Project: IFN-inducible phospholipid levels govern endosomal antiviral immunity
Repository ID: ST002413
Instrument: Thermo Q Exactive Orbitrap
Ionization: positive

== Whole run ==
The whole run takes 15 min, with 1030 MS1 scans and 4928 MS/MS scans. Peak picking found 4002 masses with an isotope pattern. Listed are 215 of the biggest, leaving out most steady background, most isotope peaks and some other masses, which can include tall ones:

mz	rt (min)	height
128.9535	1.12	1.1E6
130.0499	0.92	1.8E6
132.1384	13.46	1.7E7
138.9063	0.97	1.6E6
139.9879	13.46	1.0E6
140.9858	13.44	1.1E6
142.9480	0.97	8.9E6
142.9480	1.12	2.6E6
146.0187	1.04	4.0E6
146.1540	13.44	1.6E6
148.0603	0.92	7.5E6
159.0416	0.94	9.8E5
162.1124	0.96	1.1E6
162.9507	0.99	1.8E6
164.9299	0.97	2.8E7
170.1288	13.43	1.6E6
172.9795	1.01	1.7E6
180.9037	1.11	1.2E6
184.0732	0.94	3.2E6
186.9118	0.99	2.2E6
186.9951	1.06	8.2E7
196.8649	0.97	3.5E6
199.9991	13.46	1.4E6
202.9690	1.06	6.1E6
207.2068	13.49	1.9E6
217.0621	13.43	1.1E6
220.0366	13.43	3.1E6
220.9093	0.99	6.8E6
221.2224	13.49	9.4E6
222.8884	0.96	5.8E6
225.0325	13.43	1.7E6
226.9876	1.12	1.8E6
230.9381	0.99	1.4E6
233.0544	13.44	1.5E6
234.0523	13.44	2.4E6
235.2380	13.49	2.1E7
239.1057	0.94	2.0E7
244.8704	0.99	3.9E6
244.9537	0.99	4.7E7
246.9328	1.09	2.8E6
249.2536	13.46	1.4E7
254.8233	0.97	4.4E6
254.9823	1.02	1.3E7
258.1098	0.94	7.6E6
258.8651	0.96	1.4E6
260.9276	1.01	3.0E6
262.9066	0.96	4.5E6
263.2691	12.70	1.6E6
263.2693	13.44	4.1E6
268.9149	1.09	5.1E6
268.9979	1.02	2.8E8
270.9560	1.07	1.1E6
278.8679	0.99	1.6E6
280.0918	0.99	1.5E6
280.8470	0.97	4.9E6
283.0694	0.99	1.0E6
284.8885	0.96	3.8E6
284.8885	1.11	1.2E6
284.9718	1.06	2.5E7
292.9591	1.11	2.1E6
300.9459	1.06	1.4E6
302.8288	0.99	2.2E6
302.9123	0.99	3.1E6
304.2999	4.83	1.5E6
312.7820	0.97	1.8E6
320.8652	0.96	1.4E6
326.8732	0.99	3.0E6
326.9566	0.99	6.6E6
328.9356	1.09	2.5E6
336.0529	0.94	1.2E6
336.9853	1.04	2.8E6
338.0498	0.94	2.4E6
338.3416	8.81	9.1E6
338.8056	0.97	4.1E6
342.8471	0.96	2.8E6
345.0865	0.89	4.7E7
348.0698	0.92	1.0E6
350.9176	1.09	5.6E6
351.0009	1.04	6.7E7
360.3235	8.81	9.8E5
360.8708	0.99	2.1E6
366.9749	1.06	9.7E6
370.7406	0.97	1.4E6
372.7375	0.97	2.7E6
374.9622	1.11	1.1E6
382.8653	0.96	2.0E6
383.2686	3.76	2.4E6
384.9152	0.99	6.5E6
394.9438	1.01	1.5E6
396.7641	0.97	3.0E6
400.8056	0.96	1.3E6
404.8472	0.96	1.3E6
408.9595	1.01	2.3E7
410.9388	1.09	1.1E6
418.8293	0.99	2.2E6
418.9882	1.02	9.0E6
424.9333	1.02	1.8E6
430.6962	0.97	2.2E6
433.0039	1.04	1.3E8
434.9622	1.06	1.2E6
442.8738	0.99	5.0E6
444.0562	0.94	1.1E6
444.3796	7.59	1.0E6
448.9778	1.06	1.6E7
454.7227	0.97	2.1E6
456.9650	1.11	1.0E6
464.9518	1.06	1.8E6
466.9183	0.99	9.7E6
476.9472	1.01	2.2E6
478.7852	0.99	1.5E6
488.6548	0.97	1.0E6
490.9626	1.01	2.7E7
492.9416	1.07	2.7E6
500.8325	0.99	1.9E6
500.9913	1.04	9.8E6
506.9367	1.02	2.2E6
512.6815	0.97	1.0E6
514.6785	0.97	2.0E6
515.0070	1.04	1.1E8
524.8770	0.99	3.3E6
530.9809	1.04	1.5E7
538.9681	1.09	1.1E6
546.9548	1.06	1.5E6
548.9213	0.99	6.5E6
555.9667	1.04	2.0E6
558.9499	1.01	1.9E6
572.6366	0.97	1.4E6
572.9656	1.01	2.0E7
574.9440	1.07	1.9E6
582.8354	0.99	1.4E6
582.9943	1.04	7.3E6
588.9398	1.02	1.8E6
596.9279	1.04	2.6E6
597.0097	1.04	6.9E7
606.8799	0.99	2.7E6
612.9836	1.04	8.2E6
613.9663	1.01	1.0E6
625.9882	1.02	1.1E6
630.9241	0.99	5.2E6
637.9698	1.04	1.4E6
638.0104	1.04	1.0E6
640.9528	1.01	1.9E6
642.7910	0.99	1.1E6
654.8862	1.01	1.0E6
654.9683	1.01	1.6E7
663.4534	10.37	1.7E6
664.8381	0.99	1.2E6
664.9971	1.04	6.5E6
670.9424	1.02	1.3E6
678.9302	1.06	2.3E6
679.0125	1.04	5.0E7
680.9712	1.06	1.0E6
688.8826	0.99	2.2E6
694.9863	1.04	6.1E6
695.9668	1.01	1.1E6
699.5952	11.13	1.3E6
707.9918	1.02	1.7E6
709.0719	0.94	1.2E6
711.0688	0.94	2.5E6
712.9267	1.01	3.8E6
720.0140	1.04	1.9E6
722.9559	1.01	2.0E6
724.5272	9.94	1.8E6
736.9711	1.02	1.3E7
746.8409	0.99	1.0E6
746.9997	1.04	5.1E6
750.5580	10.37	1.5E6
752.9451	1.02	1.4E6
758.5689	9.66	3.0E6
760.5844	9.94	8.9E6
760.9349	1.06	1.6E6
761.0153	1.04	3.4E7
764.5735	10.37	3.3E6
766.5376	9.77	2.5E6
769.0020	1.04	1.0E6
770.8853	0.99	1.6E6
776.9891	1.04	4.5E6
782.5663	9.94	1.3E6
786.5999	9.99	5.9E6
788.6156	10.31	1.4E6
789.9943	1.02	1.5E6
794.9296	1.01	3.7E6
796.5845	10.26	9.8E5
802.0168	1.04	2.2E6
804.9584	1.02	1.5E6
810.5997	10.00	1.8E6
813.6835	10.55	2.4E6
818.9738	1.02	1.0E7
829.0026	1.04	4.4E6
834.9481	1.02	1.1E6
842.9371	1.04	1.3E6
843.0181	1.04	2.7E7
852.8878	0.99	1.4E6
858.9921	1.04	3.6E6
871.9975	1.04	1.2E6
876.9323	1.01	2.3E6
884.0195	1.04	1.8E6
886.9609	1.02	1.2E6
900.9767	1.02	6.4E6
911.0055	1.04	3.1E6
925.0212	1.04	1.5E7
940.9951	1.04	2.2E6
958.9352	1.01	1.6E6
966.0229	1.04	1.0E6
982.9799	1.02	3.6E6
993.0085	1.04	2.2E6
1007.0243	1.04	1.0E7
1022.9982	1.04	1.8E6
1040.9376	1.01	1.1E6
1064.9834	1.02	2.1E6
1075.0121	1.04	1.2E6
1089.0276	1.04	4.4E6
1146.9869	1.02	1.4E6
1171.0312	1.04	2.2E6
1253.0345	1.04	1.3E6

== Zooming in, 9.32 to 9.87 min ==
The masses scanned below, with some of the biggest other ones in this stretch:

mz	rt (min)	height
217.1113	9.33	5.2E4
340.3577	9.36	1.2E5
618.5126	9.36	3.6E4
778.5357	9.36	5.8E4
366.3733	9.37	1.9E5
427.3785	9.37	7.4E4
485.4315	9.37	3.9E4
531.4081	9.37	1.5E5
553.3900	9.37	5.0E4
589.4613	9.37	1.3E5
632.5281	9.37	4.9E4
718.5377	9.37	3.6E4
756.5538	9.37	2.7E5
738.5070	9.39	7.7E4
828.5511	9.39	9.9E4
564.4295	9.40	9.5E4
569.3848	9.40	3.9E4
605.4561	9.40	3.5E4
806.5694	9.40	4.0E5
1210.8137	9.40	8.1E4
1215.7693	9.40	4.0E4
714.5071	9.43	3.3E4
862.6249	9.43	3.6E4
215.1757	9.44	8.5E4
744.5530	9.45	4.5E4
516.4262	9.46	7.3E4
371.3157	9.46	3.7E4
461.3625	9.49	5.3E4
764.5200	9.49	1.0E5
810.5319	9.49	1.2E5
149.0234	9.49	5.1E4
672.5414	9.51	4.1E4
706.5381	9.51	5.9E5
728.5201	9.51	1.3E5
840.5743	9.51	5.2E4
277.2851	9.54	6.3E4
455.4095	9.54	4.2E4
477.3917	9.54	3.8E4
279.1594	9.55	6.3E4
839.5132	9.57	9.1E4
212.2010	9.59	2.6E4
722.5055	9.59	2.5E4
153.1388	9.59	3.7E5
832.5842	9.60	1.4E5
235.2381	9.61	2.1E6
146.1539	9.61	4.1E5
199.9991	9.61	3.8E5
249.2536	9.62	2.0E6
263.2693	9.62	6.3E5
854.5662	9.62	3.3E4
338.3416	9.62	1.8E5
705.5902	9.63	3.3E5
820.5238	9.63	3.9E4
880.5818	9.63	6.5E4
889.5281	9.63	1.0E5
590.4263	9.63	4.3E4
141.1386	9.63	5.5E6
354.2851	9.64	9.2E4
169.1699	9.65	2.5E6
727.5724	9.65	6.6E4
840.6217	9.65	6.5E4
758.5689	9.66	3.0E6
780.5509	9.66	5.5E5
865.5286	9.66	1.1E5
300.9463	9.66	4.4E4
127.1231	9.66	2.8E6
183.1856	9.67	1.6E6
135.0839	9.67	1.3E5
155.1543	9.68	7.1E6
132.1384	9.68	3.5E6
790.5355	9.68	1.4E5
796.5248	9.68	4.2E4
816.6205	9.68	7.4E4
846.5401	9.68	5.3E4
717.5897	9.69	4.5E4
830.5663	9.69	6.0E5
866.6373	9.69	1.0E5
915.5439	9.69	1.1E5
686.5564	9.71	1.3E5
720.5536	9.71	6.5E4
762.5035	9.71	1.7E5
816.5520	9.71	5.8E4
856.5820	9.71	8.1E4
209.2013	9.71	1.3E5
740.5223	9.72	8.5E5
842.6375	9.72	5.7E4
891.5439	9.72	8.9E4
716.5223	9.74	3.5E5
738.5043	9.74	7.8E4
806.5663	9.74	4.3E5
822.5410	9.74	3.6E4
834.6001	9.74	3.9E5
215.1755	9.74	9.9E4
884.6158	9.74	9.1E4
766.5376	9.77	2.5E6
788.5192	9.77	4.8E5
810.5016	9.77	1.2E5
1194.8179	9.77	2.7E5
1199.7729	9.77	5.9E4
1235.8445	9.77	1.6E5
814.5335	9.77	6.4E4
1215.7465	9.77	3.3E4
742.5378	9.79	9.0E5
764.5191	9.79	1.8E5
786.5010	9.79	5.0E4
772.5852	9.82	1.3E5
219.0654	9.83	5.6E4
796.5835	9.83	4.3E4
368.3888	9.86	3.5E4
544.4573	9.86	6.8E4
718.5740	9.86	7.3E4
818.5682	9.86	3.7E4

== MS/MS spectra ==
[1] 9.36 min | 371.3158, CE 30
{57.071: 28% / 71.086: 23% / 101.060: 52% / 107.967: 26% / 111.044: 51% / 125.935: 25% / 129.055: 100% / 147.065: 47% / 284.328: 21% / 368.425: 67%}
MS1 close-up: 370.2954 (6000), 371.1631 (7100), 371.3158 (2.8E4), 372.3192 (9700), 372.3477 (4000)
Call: Likely Di(2-ethylhexyl) adipate, CCCCC(CC)COC(=O)CCCCC(=O)OCC(CC)CCCC or a close isomer (C22H42O4, [M+H]+). Class: Fatty Acyls.
Ranked candidates for C22H42O4 [M+H]+: Di(2-ethylhexyl) adipate, CCCCC(CC)COC(=O)CCCCC(=O)OCC(CC)CCCC (0.42); something else (0.58)
Annotated peaks: 57.071 C4H9+; 71.086 C5H11+; 101.060 C5H9O2+; 111.044 C6H7O2+; 129.055 C6H9O3+; 147.065 C6H11O4+

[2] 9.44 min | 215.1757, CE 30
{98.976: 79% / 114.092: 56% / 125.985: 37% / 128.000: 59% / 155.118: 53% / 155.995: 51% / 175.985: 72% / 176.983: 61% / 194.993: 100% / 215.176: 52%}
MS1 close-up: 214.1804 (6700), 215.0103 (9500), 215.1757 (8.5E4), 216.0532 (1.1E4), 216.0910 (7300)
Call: Tentative composition C11H23N2O2+. The call may need more than this one scan. Some main peaks are unassigned, so the spectrum may be mixed.

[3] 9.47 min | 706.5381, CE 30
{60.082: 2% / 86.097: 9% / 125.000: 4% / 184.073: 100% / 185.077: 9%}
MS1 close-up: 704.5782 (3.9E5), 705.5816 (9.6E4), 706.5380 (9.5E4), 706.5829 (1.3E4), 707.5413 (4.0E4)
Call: Fragments are those of a phosphatidylcholine. Mass fits PC 30:0, C38H76NO8P, as [M+H]+.
Annotated peaks: 86.097 C5H12N+; 125.000 C2H6O4P+; 184.073 C5H15NO4P+

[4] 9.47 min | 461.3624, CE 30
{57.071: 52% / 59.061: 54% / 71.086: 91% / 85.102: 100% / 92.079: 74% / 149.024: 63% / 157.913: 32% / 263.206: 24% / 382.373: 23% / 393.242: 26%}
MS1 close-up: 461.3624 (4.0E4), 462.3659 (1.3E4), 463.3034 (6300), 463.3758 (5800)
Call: Tentative composition C29H49O4+. This scan alone may not settle the call.
Ranked candidates for C29H48O4 [M+H]+: CC(C)CCCCCCCCCCOC(=O)c1ccccc1C(=O)OCCCCCC(C)C (0.09); 1-O-decyl 2-O-undecyl benzene-1,2-dicarboxylate, CCCCCCCCCCCOC(=O)c1ccccc1C(=O)OCCCCCCCCCC (0.03); something else (0.88)
Annotated peaks: 57.071 C4H9+; 71.086 C5H11+; 85.102 C6H13+; 149.024 C8H5O3+

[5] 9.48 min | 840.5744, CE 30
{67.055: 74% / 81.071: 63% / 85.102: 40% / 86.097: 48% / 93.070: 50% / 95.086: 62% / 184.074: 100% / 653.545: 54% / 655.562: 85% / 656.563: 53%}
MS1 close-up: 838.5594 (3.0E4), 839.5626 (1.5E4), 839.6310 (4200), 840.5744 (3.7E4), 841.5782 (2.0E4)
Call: Ion C46H83NO10P+, likely [M+H]+ of C46H82NO10P; structure open. Class: Glycerophospholipids.
Annotated peaks: 67.055 C5H7+; 81.071 C6H9+; 85.102 C6H13+; 86.097 C5H12N+; 93.070 C7H9+; 95.086 C7H11+; 184.074 C5H15NO4P+; 656.563 C42H74NO4+

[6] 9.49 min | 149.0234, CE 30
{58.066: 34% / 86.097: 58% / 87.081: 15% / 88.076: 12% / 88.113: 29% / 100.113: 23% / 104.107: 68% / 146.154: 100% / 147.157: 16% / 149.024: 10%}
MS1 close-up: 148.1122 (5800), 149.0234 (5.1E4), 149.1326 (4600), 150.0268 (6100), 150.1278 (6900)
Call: No annotation.

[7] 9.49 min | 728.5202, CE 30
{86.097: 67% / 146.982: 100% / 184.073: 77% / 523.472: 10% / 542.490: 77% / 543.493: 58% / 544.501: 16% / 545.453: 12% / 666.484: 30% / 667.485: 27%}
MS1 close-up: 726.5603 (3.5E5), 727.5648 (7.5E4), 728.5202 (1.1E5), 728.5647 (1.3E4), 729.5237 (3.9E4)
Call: Elutes with scan 3, and together they fit one molecule, C38H76NO8P, as [M+H]+ there and [M+Na]+ here. The ion is then C38H76NNaO8P+.
Annotated peaks: 86.097 C5H12N+; 146.982 C2H5NaO4P+; 523.472 C31H64NaO4+; 543.493 C33H68O3P+; 666.484 C36H70NNaO6P+

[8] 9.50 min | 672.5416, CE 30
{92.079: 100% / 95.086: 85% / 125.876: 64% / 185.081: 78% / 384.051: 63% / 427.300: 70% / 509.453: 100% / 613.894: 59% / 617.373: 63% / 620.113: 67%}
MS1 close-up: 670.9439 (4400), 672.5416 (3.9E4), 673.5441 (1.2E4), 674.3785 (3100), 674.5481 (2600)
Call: Tentative composition C38H74NO8+. This scan alone may not settle the call. Some main peaks are unassigned, so the spectrum may be mixed.

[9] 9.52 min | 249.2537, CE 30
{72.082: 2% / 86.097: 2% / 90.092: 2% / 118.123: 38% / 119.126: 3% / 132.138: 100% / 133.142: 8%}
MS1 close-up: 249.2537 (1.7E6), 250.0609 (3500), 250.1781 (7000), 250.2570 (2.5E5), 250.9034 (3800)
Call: Small ions: 132.138 C7H18NO+, 118.123 C6H16NO+.

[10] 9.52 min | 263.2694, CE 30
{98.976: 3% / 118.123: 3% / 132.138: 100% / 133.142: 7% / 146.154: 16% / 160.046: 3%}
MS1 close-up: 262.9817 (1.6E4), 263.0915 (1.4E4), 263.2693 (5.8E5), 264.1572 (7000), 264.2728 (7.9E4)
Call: Ion C14H35N2O2+, likely [2M+H]+ of C7H17NO; structure open. Class: Organonitrogen compounds. This ion alone may not settle the call.
Annotated peaks: 132.138 C7H18NO+; 146.154 C8H20NO+

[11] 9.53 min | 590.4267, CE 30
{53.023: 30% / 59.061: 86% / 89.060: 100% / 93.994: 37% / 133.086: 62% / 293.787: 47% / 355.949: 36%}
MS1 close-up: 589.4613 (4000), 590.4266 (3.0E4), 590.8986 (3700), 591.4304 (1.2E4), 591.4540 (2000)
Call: Tentative composition C31H60NO9+.

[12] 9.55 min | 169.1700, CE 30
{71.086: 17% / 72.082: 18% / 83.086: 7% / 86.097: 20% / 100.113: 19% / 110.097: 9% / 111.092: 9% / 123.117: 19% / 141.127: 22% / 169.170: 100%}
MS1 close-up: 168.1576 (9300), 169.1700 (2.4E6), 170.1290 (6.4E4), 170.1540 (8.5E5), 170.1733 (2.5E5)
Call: Tentative composition C10H21N2+.
Annotated peaks: 71.086 C5H11+; 72.082 C4H10N+; 83.086 C6H11+; 86.097 C5H12N+; 100.113 C6H14N+; 110.097 C7H12N+; 111.092 C6H11N2+; 123.117 C9H15+; 169.170 C10H21N2+ (precursor)

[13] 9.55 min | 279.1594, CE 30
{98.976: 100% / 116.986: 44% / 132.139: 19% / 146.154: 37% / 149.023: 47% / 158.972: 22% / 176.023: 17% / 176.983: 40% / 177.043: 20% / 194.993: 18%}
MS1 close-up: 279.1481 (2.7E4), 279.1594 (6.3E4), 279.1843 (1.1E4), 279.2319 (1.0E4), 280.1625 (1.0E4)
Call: Composition C16H23O4+; not identified further. Some main peaks are unassigned, so the spectrum may be mixed. The spectrum may be mixed.

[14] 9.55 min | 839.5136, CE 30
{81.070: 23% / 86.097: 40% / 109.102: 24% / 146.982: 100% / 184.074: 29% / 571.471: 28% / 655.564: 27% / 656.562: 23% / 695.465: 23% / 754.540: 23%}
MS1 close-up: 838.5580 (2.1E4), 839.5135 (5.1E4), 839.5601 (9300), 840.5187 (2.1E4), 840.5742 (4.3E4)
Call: Small ions: 109.102 C8H13+, 86.097 C5H12N+, 81.070 C6H9+.

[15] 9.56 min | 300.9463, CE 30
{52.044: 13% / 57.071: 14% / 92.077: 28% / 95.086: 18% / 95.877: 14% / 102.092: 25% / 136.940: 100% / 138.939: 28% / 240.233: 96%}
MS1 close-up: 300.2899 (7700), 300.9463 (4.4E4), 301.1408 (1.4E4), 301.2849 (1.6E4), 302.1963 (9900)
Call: Small ions: 95.086 C7H11+, 57.071 C4H9+.

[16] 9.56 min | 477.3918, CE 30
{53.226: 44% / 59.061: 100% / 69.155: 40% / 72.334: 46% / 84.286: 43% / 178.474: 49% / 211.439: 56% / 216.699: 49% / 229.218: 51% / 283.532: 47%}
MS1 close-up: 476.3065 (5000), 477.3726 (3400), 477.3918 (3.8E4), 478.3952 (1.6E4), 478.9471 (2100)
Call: Composition C28H54NaO4+; not identified further. This ion alone may not settle the call. Some main peaks are unassigned, so the spectrum may be mixed.

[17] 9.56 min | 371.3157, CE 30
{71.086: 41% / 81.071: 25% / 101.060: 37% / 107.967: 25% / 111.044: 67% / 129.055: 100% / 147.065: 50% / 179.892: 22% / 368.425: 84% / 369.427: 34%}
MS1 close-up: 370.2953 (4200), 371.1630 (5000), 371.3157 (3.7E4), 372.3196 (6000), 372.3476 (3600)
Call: Likely Di(2-ethylhexyl) adipate, CCCCC(CC)COC(=O)CCCCC(=O)OCC(CC)CCCC (C22H42O4, [M+H]+). Class: Fatty Acyls.
Ranked candidates for C22H42O4 [M+H]+: Di(2-ethylhexyl) adipate, CCCCC(CC)COC(=O)CCCCC(=O)OCC(CC)CCCC (0.80); Dioctyl adipate, CCCCCCCCOC(=O)CCCCC(=O)OCCCCCCCC (0.05); something else (0.15)
Annotated peaks: 71.086 C5H11+; 81.071 C6H9+; 101.060 C5H9O2+; 111.044 C6H7O2+; 129.055 C6H9O3+; 147.065 C6H11O4+

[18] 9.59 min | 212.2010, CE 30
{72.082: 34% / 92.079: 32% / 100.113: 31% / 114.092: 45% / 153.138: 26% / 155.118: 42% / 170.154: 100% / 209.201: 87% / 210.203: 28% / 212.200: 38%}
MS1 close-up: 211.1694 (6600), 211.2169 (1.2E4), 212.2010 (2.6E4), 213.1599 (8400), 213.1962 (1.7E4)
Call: Ion C13H26NO+, likely [M+H]+ of C13H25NO; structure open. Some main peaks are unassigned, so the spectrum may be mixed.

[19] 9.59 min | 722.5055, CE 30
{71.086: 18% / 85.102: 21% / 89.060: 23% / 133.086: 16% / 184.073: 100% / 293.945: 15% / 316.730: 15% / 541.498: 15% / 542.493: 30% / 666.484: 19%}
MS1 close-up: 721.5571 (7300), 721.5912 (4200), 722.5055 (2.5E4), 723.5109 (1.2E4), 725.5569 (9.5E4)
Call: Small ions: 89.060 C4H9O2+, 71.086 C5H11+. Possible markers: 89.060 (polyethylene glycol unit).

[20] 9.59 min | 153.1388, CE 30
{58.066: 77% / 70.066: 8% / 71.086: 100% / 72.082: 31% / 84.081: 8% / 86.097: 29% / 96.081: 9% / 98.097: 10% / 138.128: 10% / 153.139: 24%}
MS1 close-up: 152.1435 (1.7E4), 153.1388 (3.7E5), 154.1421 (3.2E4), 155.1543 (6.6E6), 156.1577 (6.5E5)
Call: Composition C9H17N2+; not identified further.
Annotated peaks: 58.066 C3H8N+; 70.066 C4H8N+; 71.086 C5H11+; 72.082 C4H10N+; 84.081 C5H10N+; 86.097 C5H12N+; 96.081 C6H10N+; 98.097 C6H12N+; 153.139 C9H17N2+ (precursor)

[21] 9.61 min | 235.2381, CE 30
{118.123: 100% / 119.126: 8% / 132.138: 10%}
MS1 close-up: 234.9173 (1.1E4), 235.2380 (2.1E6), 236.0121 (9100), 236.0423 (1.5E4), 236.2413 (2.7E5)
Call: Tentative composition C12H31N2O2+. The call may need more than this one scan.
Annotated peaks: 118.123 C6H16NO+; 132.138 C7H18NO+

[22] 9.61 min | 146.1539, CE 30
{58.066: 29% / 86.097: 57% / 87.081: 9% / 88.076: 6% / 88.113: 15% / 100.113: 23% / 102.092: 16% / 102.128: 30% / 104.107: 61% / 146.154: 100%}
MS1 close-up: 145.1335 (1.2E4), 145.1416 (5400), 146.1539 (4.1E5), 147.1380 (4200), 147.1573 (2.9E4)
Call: Composition C8H20NO+; not identified further. Class: Organonitrogen compounds.
Annotated peaks: 58.066 C3H8N+; 86.097 C5H12N+; 87.081 C5H11O+; 88.076 C4H10NO+; 88.113 C5H14N+; 100.113 C6H14N+; 102.092 C5H12NO+; 102.128 C6H16N+; 104.107 C5H14NO+; 146.154 C8H20NO+ (precursor)

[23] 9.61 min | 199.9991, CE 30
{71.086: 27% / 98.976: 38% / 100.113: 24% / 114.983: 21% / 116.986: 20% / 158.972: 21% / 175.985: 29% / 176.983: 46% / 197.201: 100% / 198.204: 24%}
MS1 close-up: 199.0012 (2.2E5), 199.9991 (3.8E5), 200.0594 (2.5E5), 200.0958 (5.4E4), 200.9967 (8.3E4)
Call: No annotation. The spectrum may be mixed.

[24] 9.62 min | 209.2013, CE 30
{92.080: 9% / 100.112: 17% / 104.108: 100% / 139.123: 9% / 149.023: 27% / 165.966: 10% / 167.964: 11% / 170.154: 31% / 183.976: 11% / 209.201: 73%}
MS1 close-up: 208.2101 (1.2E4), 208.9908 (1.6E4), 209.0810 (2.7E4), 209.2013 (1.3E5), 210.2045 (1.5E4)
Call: Tentative composition C13H25N2+. The call may need more than this one scan. Some main peaks are unassigned, so the spectrum may be mixed.

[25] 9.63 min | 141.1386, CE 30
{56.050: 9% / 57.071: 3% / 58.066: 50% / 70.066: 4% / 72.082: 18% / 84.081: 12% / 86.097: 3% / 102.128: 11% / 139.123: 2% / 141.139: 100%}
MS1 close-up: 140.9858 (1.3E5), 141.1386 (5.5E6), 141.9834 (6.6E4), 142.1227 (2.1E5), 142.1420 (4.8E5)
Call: Ion C8H17N2+, likely [M+H]+ of C8H16N2; structure open.
Annotated peaks: 56.050 C3H6N+; 57.071 C4H9+; 58.066 C3H8N+; 70.066 C4H8N+; 72.082 C4H10N+; 84.081 C5H10N+; 86.097 C5H12N+; 102.128 C6H16N+; 141.139 C8H17N2+ (precursor)

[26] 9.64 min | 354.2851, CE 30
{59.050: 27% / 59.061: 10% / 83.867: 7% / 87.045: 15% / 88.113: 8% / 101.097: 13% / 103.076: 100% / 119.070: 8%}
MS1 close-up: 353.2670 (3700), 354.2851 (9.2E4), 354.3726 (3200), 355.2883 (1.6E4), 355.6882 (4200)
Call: Ion C17H40NO6+, likely [M+NH4]+ of C17H36O6; structure open. Class: Organooxygen compounds.
Ranked candidates for C17H36O6 [M+NH4]+: CCCCOCCOCCOCOCCOCCOCCCC (0.40); something else (0.60)
Annotated peaks: 59.050 C3H7O+; 87.045 C4H7O2+; 101.097 C6H13O+; 103.076 C5H11O2+; 119.070 C5H11O3+

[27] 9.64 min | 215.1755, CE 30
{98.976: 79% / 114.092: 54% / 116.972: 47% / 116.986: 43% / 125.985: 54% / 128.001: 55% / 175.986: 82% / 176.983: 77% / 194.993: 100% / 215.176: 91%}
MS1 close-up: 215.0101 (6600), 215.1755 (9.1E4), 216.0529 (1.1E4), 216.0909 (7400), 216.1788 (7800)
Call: Tentative composition C11H23N2O2+. The call may need more than this one scan. Some main peaks are unassigned, so the spectrum may be mixed.

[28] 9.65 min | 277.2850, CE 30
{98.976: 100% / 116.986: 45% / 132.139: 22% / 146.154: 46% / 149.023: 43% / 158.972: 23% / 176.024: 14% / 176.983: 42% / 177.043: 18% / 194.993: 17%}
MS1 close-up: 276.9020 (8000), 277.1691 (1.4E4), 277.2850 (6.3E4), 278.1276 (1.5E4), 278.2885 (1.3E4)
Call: Small ions: 146.154 C8H20NO+, 132.139 C7H18NO+.

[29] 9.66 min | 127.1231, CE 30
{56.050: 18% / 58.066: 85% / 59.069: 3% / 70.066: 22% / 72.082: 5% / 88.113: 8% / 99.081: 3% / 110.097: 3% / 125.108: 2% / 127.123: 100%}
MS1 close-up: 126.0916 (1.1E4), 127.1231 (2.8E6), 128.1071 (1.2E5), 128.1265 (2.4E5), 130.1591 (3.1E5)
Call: Ion C7H15N2+, likely [M+H]+ of C7H14N2; structure open.
Annotated peaks: 56.050 C3H6N+; 58.066 C3H8N+; 70.066 C4H8N+; 72.082 C4H10N+; 88.113 C5H14N+; 127.123 C7H15N2+ (precursor)

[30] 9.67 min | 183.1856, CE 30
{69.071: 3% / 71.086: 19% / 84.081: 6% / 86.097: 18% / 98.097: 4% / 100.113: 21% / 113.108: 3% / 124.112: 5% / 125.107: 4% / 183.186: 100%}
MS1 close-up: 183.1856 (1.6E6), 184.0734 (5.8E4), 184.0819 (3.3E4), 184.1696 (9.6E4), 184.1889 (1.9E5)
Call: Composition C11H23N2+; not identified further.
Annotated peaks: 69.071 C5H9+; 71.086 C5H11+; 84.081 C5H10N+; 86.097 C5H12N+; 98.097 C6H12N+; 100.113 C6H14N+; 113.108 C6H13N2+; 124.112 C8H14N+; 125.107 C7H13N2+; 183.186 C11H23N2+ (precursor)

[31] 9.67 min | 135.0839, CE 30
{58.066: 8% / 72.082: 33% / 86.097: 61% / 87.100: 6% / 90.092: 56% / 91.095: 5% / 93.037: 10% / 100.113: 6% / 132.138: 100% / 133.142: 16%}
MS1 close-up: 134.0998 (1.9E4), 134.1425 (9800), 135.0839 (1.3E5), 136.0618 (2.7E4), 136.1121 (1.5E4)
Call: Mass differences fit C3H6 to 93.037. Small ions: 72.082 C4H10N+.

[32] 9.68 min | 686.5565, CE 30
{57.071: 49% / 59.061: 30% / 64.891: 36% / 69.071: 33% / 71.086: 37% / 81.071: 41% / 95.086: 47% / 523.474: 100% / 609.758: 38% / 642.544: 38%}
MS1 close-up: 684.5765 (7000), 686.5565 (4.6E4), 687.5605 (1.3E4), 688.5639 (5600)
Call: Tentative composition C39H76NO8+.
Annotated peaks: 57.071 C4H9+; 69.071 C5H9+; 71.086 C5H11+; 81.071 C6H9+; 95.086 C7H11+; 523.474 C33H63O4+

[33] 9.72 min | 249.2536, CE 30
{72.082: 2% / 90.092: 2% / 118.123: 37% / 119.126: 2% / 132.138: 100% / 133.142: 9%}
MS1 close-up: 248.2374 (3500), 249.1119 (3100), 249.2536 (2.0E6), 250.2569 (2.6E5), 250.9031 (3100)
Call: Small ions: 132.138 C7H18NO+, 118.123 C6H16NO+.

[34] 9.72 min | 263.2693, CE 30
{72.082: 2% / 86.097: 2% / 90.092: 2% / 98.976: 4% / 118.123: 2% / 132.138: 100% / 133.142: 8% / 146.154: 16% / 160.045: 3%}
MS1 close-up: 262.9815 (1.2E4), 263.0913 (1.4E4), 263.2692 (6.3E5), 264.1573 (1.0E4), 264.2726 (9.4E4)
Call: Ion C14H35N2O2+, likely [2M+H]+ of C7H17NO; structure open. Class: Organonitrogen compounds. This ion alone may not settle the call.
Annotated peaks: 132.138 C7H18NO+; 146.154 C8H20NO+

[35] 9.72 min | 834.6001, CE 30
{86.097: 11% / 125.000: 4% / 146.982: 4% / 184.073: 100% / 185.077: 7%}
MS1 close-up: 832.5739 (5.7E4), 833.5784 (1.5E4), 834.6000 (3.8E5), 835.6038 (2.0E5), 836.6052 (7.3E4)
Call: [M+H]+ of PC 40:6, C48H84NO8P.
Annotated peaks: 86.097 C5H12N+; 125.000 C2H6O4P+; 184.073 C5H15NO4P+

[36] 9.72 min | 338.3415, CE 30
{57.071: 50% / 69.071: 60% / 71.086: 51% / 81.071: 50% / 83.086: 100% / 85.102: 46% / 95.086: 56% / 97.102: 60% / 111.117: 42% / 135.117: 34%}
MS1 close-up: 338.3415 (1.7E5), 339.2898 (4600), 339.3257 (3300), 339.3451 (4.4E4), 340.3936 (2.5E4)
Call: Composition C22H44NO+; not identified further.
Annotated peaks: 57.071 C4H9+; 69.071 C5H9+; 71.086 C5H11+; 81.071 C6H9+; 83.086 C6H11+; 85.102 C6H13+; 95.086 C7H11+; 97.102 C7H13+; 111.117 C8H15+; 135.117 C10H15+

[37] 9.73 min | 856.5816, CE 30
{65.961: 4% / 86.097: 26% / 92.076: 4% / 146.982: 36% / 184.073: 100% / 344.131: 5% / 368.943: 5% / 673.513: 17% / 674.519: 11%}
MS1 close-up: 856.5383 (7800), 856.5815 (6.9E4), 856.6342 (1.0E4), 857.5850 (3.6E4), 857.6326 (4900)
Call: Elutes with scan 35, and together they fit one molecule, C48H84NO8P, as [M+H]+ there and [M+Na]+ here. The ion is then C48H84NNaO8P+.
Annotated peaks: 86.097 C5H12N+; 146.982 C2H5NaO4P+; 344.131 C22H18NO3+

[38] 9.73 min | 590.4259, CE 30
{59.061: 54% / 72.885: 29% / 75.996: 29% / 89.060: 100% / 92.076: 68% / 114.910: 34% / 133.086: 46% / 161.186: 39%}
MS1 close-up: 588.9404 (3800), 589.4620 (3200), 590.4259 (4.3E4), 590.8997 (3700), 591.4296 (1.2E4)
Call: Tentative composition C31H60NO9+. This scan alone may not settle the call. Some main peaks are unassigned, so the spectrum may be mixed.

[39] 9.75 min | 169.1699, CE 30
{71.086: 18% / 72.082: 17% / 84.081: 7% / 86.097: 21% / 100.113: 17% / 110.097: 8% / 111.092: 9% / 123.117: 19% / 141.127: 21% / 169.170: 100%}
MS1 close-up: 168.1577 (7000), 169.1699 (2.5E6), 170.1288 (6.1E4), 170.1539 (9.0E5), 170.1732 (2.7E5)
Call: Tentative composition C10H21N2+.
Annotated peaks: 71.086 C5H11+; 72.082 C4H10N+; 84.081 C5H10N+; 86.097 C5H12N+; 100.113 C6H14N+; 110.097 C7H12N+; 111.092 C6H11N2+; 123.117 C9H15+; 169.170 C10H21N2+ (precursor)

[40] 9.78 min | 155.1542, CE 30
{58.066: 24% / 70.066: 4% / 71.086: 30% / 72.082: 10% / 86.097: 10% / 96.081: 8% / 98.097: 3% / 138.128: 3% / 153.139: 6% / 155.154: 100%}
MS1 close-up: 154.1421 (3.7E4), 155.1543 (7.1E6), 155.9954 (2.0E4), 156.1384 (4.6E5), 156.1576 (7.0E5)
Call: Composition C9H19N2+; not identified further.
Annotated peaks: 58.066 C3H8N+; 70.066 C4H8N+; 71.086 C5H11+; 72.082 C4H10N+; 86.097 C5H12N+; 96.081 C6H10N+; 98.097 C6H12N+; 138.128 C9H16N+; 155.154 C9H19N2+ (precursor)

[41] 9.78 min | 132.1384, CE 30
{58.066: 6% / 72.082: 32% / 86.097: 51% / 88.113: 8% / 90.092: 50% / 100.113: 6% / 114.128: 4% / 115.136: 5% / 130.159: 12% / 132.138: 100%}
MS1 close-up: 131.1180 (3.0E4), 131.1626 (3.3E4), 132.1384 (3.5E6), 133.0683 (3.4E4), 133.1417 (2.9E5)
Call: Composition C7H18NO+; not identified further.
Annotated peaks: 58.066 C3H8N+; 72.082 C4H10N+; 86.097 C5H12N+; 88.113 C5H14N+; 90.092 C4H12NO+; 100.113 C6H14N+; 114.128 C7H16N+; 132.138 C7H18NO+ (precursor)

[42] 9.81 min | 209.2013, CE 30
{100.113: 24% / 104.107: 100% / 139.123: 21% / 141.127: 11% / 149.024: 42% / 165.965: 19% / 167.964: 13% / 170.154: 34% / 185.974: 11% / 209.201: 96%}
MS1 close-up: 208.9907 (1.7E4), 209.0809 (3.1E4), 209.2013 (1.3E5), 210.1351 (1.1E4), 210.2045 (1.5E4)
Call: Tentative composition C13H25N2+. The call may need more than this one scan. Some main peaks are unassigned, so the spectrum may be mixed.

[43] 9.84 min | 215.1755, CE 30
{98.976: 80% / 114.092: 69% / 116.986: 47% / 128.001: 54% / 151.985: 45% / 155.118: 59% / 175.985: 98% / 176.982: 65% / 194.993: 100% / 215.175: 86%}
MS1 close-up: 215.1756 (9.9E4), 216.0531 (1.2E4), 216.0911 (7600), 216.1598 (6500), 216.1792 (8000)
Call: Tentative composition C11H23N2O2+. The call may need more than this one scan. Some main peaks are unassigned, so the spectrum may be mixed.

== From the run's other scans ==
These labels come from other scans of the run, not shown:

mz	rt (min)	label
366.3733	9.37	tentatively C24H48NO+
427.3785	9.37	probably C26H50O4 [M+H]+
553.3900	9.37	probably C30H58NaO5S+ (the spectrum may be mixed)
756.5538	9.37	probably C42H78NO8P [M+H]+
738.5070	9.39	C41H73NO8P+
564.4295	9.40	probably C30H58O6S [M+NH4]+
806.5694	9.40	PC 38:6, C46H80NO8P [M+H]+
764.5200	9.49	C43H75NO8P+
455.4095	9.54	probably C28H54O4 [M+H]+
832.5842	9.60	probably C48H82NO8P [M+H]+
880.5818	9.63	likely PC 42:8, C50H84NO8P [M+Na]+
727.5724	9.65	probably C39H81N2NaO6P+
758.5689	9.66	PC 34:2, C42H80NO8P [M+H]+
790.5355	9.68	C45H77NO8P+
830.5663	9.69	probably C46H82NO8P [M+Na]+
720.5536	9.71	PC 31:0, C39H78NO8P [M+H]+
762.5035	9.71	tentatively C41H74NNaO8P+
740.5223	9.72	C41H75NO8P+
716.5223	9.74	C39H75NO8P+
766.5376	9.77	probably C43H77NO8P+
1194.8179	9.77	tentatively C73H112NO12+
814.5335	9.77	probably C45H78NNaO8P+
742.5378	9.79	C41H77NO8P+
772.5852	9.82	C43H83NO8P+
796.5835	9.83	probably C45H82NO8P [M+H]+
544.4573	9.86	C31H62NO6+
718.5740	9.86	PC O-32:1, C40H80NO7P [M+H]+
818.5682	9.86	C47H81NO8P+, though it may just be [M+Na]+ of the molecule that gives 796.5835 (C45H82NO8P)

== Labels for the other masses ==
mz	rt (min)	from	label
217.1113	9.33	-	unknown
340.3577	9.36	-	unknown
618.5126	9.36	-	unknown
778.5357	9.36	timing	probably [M+Na]+ of the molecule that gives 756.5538 (C42H78NO8P)
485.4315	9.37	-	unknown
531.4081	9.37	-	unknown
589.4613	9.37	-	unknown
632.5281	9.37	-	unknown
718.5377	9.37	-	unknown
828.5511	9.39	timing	probably [M+Na]+ of the molecule that gives 806.5694 (PC 38:6)
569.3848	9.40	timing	probably [M+Na]+ of the molecule that gives 564.4295 (C30H58O6S)
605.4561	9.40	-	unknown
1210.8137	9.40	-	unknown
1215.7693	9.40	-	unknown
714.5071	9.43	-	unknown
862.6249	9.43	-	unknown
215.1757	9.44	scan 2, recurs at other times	tentatively C11H23N2O2+ (the spectrum may be mixed) (perhaps background, or a peak's tail)
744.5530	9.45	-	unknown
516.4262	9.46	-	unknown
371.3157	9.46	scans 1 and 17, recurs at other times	likely Di(2-ethylhexyl) adipate or an isomer, C22H42O4 [M+H]+, usually a lab contaminant (perhaps background, or a peak's tail)
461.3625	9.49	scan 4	tentatively C29H49O4+
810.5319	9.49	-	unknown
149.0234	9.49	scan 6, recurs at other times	unknown (perhaps background, or a peak's tail)
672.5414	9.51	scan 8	tentatively C38H74NO8+ (the spectrum may be mixed)
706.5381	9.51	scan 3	PC 30:0, C38H76NO8P [M+H]+
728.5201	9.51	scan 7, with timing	probably [M+Na]+ of the molecule that gives 706.5381 (PC 30:0)
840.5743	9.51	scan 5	probably C46H82NO10P [M+H]+
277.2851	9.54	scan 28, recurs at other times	unknown (perhaps background, or a peak's tail)
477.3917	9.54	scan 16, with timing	probably [M+Na]+ of the molecule that gives 455.4095 (C28H54O4)
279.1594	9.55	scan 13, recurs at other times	probably C16H23O4+ (the spectrum may be mixed) (perhaps background, or a peak's tail)
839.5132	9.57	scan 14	unknown
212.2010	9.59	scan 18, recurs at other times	probably C13H25NO [M+H]+ (the spectrum may be mixed) (perhaps background, or a peak's tail)
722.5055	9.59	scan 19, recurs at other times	unknown (perhaps background, or a peak's tail)
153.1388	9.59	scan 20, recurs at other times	C9H17N2+ (perhaps background, or a peak's tail)
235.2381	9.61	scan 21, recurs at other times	tentatively C12H31N2O2+ (perhaps background, or a peak's tail)
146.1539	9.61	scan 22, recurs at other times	C8H20NO+ (perhaps background, or a peak's tail)
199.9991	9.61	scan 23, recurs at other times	unknown (perhaps background, or a peak's tail)
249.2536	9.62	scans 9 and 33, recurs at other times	unknown (perhaps background, or a peak's tail)
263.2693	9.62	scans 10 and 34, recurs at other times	probably C7H17NO [2M+H]+ (perhaps background, or a peak's tail)
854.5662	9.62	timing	probably [M+Na]+ of the molecule that gives 832.5842 (C48H82NO8P)
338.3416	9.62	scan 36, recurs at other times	C22H44NO+ (perhaps background, or a peak's tail)
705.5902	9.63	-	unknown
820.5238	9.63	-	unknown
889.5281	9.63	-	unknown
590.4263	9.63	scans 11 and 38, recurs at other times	tentatively C31H60NO9+ (perhaps background, or a peak's tail)
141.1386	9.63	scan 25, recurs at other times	probably C8H16N2 [M+H]+ (perhaps background, or a peak's tail)
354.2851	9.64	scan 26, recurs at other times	probably C17H36O6 [M+NH4]+ (perhaps background, or a peak's tail)
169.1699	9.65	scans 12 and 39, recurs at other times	tentatively C10H21N2+ (perhaps background, or a peak's tail)
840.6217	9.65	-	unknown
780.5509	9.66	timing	probably [M+Na]+ of the molecule that gives 758.5689 (PC 34:2)
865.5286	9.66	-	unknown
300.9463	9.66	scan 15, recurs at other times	unknown (perhaps background, or a peak's tail)
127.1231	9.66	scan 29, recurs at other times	probably C7H14N2 [M+H]+ (perhaps background, or a peak's tail)
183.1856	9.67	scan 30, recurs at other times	C11H23N2+ (perhaps background, or a peak's tail)
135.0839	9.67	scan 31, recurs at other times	unknown (perhaps background, or a peak's tail)
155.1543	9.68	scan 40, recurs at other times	C9H19N2+ (perhaps background, or a peak's tail)
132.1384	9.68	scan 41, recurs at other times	C7H18NO+ (perhaps background, or a peak's tail)
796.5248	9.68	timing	probably [M+K]+ of the molecule that gives 758.5689 (PC 34:2)
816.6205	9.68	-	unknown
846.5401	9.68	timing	probably [M+K]+ of the molecule that gives 830.5663 (C46H82NO8P)
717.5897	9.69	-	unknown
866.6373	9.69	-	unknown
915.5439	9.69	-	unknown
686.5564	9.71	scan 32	tentatively C39H76NO8+
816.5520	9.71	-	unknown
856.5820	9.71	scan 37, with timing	probably [M+Na]+ of the molecule that gives 834.6001 (PC 40:6)
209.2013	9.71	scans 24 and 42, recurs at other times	tentatively C13H25N2+ (the spectrum may be mixed) (perhaps background, or a peak's tail)
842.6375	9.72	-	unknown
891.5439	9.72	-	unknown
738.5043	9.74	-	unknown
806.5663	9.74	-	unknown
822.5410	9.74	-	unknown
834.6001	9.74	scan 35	PC 40:6, C48H84NO8P [M+H]+
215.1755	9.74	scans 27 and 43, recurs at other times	tentatively C11H23N2O2+ (the spectrum may be mixed) (perhaps background, or a peak's tail)
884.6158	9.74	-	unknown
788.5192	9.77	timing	probably [M+Na]+ of the molecule that gives 766.5376 (C43H76NO8P)
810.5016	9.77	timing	probably [M+2Na-H]+ of the molecule that gives 766.5376 (C43H76NO8P)
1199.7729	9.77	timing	probably [M+Na]+ of the molecule that gives 1194.8179 (tentatively C73H108O12)
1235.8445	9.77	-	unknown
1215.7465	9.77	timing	probably [M+K]+ of the molecule that gives 1194.8179 (tentatively C73H108O12)
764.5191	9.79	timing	probably [M+Na]+ of the molecule that gives 742.5378 (C41H76NO8P)
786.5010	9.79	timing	probably [M+2Na-H]+ of the molecule that gives 742.5378 (C41H76NO8P)
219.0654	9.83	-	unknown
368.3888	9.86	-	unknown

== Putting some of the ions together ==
- At 9.37 min, 2 masses probably come from one molecule, C42H78NO8P: 756.5538 [M+H]+ and 778.5357 [M+Na]+.
- At 9.40 min, 2 masses probably come from one molecule, PC 38:6 (C46H80NO8P): 806.5694 [M+H]+ and 828.5511 [M+Na]+.
- At 9.40 min, 2 masses probably come from one molecule, C30H58O6S: 564.4295 [M+NH4]+ and 569.3848 [M+Na]+.
- At 9.51 min, 2 masses probably come from one molecule, PC 30:0 (C38H76NO8P): 706.5381 [M+H]+ and 728.5201 [M+Na]+.
- At 9.54 min, 2 masses probably come from one molecule, C28H54O4: 455.4095 [M+H]+ and 477.3917 [M+Na]+.
- At 9.60 min, 2 masses probably come from one molecule, C48H82NO8P: 832.5842 [M+H]+ and 854.5662 [M+Na]+.
- At 9.66 min, 3 masses probably come from one molecule, PC 34:2 (C42H80NO8P): 758.5689 [M+H]+, 780.5509 [M+Na]+ and 796.5248 [M+K]+.
- At 9.69 min, 2 masses probably come from one molecule, C46H82NO8P: 830.5663 [M+Na]+ and 846.5401 [M+K]+.
- At 9.74 min, 2 masses probably come from one molecule, PC 40:6 (C48H84NO8P): 834.6001 [M+H]+ and 856.5820 [M+Na]+.
- At 9.77 min, 3 masses probably come from one molecule, C43H76NO8P: 766.5376 [M+H]+, 788.5192 [M+Na]+ and 810.5016 [M+2Na-H]+.
- At 9.77 min, 3 masses probably come from one molecule, C73H108O12: 1194.8179 [M+NH4]+, 1199.7729 [M+Na]+ and 1215.7465 [M+K]+.
- At 9.79 min, 3 masses probably come from one molecule, C41H76NO8P: 742.5378 [M+H]+, 764.5191 [M+Na]+ and 786.5010 [M+2Na-H]+.